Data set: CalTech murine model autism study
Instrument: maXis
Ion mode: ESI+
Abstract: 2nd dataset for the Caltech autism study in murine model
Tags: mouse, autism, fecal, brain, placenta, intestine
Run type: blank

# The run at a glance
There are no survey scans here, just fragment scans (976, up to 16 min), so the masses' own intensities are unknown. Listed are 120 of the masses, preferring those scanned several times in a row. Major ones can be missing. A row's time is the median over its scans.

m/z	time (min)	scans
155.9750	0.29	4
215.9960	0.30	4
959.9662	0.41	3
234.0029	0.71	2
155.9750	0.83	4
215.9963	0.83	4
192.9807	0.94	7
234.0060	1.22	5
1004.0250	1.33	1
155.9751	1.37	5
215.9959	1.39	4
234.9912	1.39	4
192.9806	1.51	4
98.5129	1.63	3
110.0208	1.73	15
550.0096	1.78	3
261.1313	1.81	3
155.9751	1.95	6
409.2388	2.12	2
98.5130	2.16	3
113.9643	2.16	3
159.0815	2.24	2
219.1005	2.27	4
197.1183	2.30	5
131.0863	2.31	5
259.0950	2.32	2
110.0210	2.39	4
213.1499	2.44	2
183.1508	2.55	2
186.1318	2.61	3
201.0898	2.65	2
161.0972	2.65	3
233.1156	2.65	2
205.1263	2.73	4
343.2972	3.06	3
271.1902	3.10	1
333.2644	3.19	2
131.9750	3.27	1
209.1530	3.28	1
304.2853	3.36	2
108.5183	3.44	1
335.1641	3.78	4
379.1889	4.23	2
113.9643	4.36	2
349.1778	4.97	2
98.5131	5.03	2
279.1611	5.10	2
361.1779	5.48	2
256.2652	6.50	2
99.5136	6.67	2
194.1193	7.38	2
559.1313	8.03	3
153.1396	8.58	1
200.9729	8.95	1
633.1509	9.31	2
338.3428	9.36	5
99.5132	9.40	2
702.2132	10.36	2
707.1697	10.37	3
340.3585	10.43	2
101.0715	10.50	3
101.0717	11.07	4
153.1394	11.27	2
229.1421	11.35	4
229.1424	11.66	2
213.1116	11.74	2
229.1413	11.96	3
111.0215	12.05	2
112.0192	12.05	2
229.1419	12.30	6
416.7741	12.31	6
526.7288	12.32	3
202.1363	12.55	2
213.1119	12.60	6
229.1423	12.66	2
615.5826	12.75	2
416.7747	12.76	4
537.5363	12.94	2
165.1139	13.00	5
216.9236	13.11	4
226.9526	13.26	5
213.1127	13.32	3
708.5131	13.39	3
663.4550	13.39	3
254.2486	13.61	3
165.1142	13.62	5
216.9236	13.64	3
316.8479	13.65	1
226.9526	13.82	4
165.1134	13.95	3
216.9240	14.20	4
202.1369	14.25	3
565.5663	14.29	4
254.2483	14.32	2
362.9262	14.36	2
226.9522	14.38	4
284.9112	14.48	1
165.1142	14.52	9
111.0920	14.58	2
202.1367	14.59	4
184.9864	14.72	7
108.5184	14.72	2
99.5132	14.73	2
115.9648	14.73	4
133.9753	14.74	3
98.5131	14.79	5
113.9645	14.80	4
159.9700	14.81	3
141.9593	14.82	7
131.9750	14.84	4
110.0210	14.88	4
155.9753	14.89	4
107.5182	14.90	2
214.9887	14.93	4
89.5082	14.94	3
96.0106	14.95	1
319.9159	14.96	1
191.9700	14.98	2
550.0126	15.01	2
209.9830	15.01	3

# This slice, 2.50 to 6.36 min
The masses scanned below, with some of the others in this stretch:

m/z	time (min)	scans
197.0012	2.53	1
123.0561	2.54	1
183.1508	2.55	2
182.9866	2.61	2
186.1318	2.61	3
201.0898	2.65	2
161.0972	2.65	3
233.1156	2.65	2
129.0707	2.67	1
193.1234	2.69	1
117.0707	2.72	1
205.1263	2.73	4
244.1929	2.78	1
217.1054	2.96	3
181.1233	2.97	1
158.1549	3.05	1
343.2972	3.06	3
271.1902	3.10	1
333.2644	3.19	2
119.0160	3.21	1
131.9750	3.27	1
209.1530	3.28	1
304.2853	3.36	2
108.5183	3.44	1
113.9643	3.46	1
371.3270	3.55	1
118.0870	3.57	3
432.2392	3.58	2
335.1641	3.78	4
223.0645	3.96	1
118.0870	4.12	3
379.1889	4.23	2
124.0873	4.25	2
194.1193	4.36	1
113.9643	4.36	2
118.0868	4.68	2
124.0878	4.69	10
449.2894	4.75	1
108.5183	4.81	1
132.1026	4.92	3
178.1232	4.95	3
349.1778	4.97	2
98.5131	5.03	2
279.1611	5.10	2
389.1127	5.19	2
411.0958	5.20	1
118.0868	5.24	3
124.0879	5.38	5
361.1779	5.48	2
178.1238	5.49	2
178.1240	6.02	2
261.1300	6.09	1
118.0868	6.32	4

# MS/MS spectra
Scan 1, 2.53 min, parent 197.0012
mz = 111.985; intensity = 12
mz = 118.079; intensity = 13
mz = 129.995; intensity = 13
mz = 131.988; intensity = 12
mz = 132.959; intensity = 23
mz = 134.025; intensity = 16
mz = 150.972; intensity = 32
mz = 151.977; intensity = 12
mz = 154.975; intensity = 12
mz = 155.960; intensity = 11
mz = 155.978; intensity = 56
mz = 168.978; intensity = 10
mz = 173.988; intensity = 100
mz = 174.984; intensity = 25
Reads as inorganic or metal-containing ion.

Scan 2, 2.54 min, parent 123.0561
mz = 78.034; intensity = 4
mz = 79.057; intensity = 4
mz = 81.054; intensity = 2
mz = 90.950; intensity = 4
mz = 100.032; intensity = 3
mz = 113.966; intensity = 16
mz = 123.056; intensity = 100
Ion formula probably C6H7N2O+. This scan alone may not settle the call.

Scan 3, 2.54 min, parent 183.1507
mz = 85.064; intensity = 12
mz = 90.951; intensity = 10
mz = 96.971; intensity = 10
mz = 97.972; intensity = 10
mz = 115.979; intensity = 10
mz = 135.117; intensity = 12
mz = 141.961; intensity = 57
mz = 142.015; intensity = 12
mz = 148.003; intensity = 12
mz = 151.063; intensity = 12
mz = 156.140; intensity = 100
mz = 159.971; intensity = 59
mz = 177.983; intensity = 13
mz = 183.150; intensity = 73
The ion is C10H19N2O+. This scan alone may not settle the call. Some main peaks are unassigned, so the spectrum may be mixed.

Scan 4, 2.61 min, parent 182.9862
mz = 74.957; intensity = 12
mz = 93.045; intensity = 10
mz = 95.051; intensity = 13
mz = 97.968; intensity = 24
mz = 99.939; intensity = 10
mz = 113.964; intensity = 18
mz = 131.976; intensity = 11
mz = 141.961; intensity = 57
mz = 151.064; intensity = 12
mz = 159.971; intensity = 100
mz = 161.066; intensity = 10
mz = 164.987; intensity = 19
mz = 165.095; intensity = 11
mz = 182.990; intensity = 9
Reads as inorganic or metal-containing ion.

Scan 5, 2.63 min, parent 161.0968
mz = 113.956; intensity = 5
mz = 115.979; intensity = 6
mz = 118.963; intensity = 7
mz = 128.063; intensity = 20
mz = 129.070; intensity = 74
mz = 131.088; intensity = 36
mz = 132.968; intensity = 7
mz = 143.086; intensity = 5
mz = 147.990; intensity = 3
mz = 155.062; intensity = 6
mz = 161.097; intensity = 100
Ion C11H13O+, likely [M+H]+ of C11H12O; structure open. This scan alone may not settle the call.
Peak formulas, by exact mass: 129.070 C10H9+ (loss of CH4O); 143.086 C11H11+ (loss of H2O); 161.097 precursor

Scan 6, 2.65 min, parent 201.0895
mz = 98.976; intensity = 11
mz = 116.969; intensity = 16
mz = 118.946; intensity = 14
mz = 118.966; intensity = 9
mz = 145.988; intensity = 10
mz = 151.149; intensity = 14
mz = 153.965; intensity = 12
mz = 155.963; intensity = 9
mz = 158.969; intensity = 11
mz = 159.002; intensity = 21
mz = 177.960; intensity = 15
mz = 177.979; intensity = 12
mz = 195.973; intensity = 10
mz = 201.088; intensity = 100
The ion is C11H14NaO2+. Another ion of the same compound would help confirm this.

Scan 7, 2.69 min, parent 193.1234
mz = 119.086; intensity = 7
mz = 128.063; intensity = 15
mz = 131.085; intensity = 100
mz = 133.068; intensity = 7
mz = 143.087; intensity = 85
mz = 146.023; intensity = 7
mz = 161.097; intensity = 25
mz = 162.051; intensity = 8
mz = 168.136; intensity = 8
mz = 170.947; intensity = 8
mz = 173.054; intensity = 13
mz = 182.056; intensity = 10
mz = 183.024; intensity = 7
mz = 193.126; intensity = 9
The ion is C12H17O2+. This scan alone may not settle the call.
Peak formulas, by exact mass: 119.086 C9H11+ (loss of C3H6O2); 131.085 C10H11+ (loss of C2H6O2); 161.097 C11H13O+ (loss of CH4O)

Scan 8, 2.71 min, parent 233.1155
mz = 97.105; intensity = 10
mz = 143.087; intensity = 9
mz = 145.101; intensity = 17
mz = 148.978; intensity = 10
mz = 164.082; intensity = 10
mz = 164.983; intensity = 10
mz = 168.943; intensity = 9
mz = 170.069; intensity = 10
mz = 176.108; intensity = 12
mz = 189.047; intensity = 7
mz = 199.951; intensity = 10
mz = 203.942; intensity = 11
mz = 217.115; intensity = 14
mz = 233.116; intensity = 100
The ion is C12H18NaO3+. Another ion of the same compound would help confirm this.

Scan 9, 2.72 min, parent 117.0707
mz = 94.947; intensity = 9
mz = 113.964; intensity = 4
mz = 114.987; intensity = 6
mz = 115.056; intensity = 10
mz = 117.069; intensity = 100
The ion is C9H9+. This scan alone may not settle the call.

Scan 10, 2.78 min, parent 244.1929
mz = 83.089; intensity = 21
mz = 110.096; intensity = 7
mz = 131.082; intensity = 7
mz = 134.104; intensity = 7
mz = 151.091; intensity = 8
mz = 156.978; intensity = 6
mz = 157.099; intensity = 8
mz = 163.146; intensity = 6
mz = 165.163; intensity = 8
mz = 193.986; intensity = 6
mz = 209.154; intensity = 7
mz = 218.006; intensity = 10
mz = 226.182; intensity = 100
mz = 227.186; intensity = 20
Precursor loses H2O to 226.182.

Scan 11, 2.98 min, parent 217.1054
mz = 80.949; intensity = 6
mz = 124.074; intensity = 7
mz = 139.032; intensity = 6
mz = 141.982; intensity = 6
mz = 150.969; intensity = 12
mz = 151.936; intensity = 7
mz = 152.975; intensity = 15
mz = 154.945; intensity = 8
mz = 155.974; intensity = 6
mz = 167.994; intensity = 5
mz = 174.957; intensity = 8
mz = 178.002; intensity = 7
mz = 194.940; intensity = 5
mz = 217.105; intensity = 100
Ion formula probably C9H14N4NaO+. This scan alone may not settle the call.

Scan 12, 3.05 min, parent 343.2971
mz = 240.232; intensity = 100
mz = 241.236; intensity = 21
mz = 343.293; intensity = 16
The ion is C19H39N2O3+. This scan alone may not settle the call.
Peak formulas, by exact mass: 240.232 C15H30NO+; 343.293 precursor

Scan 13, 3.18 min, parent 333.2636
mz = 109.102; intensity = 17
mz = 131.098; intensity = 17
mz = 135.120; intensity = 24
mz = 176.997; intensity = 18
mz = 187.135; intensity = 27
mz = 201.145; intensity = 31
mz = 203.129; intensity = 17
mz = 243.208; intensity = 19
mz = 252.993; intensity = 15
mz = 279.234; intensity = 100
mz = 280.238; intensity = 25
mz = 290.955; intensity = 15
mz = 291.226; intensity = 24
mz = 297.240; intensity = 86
Ion C18H37O5+, likely [M+H]+ of C18H36O5; structure open. Some main peaks are unassigned, so the spectrum may be mixed.

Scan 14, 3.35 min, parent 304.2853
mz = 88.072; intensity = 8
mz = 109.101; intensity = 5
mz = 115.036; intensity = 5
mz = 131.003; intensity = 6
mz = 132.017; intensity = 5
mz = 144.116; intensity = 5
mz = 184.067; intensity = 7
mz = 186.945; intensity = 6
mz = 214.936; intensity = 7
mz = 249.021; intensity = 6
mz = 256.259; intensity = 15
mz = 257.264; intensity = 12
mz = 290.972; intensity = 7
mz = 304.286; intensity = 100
Ion formula probably C17H38NO3+. This scan alone may not settle the call.

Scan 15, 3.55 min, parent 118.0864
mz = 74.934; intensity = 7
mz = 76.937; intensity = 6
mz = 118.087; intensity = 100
Ion formula probably C5H12NO2+. This scan alone may not settle the call.

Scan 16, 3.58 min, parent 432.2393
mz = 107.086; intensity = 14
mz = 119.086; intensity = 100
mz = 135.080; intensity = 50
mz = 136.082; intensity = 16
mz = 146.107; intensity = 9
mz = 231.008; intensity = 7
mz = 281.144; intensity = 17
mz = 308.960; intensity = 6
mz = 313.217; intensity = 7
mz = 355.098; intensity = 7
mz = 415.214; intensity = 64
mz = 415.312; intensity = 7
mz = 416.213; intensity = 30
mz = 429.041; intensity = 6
Ion formula probably C24H34NO6+.
Peak formulas, by exact mass: 107.086 C8H11+; 119.086 C9H11+; 135.080 C9H11O+; 313.217 C21H29O2+

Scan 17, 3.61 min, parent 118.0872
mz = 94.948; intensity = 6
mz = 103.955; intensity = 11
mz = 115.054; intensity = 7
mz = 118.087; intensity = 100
The ion is C5H12NO2+. This scan alone may not settle the call.

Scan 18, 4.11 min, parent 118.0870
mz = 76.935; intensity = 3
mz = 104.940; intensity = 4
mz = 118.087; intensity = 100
Ion formula probably C5H12NO2+.

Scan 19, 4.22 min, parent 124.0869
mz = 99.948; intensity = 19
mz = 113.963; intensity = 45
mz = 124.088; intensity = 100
Ion formula probably C6H10N3+. This scan alone may not settle the call.

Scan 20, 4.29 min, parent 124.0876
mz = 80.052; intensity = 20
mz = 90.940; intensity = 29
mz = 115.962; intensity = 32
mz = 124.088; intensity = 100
Ion formula probably C6H10N3+. This scan alone may not settle the call.

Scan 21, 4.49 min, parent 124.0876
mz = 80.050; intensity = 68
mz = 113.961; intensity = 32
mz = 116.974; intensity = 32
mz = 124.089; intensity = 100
Ion C6H10N3+, likely [M+H]+ of C6H9N3; structure open. This scan alone may not settle the call.
Peak formulas, by exact mass: 80.050 C5H6N+ (loss of CH4N2)
Structure candidates for C6H9N3 [M+H]+, most likely first: 2,5-dimethylpyrimidin-4-amine, Cc1ncc(C)c(N)n1, p=0.36; not listed, p=0.64

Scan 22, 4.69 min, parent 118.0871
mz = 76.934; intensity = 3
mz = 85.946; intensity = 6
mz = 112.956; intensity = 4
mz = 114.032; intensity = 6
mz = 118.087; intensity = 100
Ion formula probably C5H12NO2+. This scan alone may not settle the call.

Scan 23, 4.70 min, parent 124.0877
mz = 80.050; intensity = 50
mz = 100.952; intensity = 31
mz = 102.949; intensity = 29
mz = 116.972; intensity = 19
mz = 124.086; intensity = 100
Ion formula probably C6H10N3+. This scan alone may not settle the call.

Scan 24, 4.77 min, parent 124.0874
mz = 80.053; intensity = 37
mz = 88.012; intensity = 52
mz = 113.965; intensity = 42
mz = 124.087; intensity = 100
Ion formula probably C6H10N3+. This scan alone may not settle the call.

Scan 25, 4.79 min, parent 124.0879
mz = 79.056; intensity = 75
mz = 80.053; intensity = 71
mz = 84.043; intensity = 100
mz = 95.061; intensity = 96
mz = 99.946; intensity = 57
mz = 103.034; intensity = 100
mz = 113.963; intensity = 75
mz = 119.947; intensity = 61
Ion formula probably C6H10N3+. This scan alone may not settle the call.

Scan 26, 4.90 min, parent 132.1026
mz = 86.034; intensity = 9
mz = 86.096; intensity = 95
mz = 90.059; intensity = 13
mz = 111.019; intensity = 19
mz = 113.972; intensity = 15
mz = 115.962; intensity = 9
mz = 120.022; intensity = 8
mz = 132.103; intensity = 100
Ion formula probably C6H14NO2+.
Peak formulas, by exact mass: 86.096 C5H12N+ (loss of CH2O2); 132.103 precursor
Structure candidates for C6H13NO2 [M+H]+, most likely first: Isoleucine, CCC(C)C(N)C(=O)O, p=0.13; Leucine, CC(C)CC(N)C(=O)O, p=0.04; not listed, p=0.83

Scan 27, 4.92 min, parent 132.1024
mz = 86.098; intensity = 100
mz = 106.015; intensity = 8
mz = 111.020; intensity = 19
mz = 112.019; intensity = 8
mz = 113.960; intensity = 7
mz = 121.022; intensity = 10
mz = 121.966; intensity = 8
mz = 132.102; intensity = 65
The ion is C6H14NO2+. This scan alone may not settle the call.

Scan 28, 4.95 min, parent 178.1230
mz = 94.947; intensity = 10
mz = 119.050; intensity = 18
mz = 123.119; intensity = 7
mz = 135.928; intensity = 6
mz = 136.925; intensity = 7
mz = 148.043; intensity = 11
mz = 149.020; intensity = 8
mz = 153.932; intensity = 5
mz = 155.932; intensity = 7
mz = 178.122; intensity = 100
Ion formula probably C11H16NO+.

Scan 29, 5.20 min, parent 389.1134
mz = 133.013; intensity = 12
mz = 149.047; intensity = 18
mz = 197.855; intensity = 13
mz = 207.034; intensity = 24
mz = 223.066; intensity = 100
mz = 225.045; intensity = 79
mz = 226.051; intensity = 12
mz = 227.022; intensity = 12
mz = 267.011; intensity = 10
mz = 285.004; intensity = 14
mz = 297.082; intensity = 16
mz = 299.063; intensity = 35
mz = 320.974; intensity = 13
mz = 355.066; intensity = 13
Reads as siloxane background ion.

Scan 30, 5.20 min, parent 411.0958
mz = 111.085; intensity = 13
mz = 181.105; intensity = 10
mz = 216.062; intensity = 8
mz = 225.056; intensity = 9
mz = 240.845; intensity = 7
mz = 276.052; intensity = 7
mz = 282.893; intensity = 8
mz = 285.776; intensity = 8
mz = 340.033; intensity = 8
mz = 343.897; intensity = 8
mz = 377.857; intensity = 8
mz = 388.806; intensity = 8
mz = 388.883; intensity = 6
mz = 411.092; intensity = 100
Ion formula probably C20H15F3N2NaO3+. Another ion of the same compound would help confirm this.

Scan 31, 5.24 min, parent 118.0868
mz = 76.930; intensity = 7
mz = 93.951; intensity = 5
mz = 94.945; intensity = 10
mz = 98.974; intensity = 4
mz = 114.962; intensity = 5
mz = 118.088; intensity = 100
Ion formula probably C5H12NO2+.

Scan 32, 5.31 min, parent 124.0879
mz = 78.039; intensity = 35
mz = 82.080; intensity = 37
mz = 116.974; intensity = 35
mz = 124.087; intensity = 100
Ion formula probably C6H10N3+. This scan alone may not settle the call.

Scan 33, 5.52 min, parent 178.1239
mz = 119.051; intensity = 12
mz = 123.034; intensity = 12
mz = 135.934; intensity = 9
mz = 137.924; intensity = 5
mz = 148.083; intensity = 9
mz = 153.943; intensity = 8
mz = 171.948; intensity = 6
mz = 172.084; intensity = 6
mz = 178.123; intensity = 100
Ion formula probably C11H16NO+. This scan alone may not settle the call.

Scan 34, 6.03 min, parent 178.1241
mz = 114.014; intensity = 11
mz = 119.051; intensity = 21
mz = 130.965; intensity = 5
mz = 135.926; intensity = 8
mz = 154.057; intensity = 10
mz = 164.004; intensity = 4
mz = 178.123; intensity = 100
The ion is C11H16NO+. This scan alone may not settle the call.

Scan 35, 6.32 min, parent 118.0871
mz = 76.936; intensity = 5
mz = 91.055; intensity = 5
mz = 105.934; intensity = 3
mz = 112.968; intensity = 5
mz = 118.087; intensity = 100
Ion formula probably C5H12NO2+. This scan alone may not settle the call.

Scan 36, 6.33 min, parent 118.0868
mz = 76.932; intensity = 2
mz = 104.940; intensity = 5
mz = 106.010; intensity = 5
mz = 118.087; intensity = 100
Ion formula probably C5H12NO2+.

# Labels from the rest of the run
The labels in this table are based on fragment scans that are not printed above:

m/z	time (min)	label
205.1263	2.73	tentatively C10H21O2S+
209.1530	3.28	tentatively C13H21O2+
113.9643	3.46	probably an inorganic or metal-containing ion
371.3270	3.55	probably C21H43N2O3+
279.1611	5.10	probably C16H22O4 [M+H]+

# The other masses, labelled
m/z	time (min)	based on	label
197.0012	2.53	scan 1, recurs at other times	probably an inorganic or metal-containing ion (perhaps background, or a peak's tail)
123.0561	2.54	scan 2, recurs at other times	tentatively C6H7N2O+ (perhaps background, or a peak's tail)
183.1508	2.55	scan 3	probably C10H19N2O+ (the spectrum may be mixed)
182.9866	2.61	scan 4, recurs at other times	probably an inorganic or metal-containing ion (perhaps background, or a peak's tail)
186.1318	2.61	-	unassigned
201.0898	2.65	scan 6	probably C11H14NaO2+
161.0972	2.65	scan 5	probably C11H12O [M+H]+
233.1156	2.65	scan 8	probably C12H18NaO3+
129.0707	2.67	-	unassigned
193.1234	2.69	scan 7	probably C12H17O2+
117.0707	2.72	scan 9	probably C9H9+
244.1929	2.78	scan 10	unassigned
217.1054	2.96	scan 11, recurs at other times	tentatively C9H14N4NaO+ (perhaps background, or a peak's tail)
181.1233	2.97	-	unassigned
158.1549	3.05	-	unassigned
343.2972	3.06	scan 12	probably C19H39N2O3+
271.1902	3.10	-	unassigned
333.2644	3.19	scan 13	probably C18H36O5 [M+H]+ (the spectrum may be mixed)
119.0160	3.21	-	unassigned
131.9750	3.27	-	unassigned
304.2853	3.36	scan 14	tentatively C17H38NO3+
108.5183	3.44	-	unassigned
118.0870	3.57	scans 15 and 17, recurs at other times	tentatively C5H12NO2+ (perhaps background, or a peak's tail)
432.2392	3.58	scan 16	tentatively C24H34NO6+
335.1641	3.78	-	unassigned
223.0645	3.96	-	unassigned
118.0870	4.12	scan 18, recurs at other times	tentatively C5H12NO2+ (perhaps background, or a peak's tail)
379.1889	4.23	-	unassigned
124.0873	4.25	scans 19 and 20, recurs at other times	tentatively C6H10N3+ (perhaps background, or a peak's tail)
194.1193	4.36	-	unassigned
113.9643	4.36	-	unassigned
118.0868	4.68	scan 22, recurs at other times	tentatively C5H12NO2+ (perhaps background, or a peak's tail)
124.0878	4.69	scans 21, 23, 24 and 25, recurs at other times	probably C6H9N3 [M+H]+ (perhaps background, or a peak's tail)
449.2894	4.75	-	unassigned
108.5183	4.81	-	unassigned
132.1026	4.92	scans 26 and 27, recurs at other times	tentatively C6H14NO2+ (perhaps background, or a peak's tail)
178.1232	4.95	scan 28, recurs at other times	tentatively C11H16NO+ (perhaps background, or a peak's tail)
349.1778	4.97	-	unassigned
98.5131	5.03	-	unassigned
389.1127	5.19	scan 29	probably a siloxane background ion
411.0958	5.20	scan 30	tentatively C20H15F3N2NaO3+
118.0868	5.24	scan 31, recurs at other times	tentatively C5H12NO2+ (perhaps background, or a peak's tail)
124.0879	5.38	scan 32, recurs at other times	tentatively C6H10N3+ (perhaps background, or a peak's tail)
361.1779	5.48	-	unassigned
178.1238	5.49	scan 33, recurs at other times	tentatively C11H16NO+ (perhaps background, or a peak's tail)
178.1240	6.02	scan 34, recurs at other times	probably C11H16NO+ (perhaps background, or a peak's tail)
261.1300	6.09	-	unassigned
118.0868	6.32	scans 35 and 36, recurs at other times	tentatively C5H12NO2+ (perhaps background, or a peak's tail)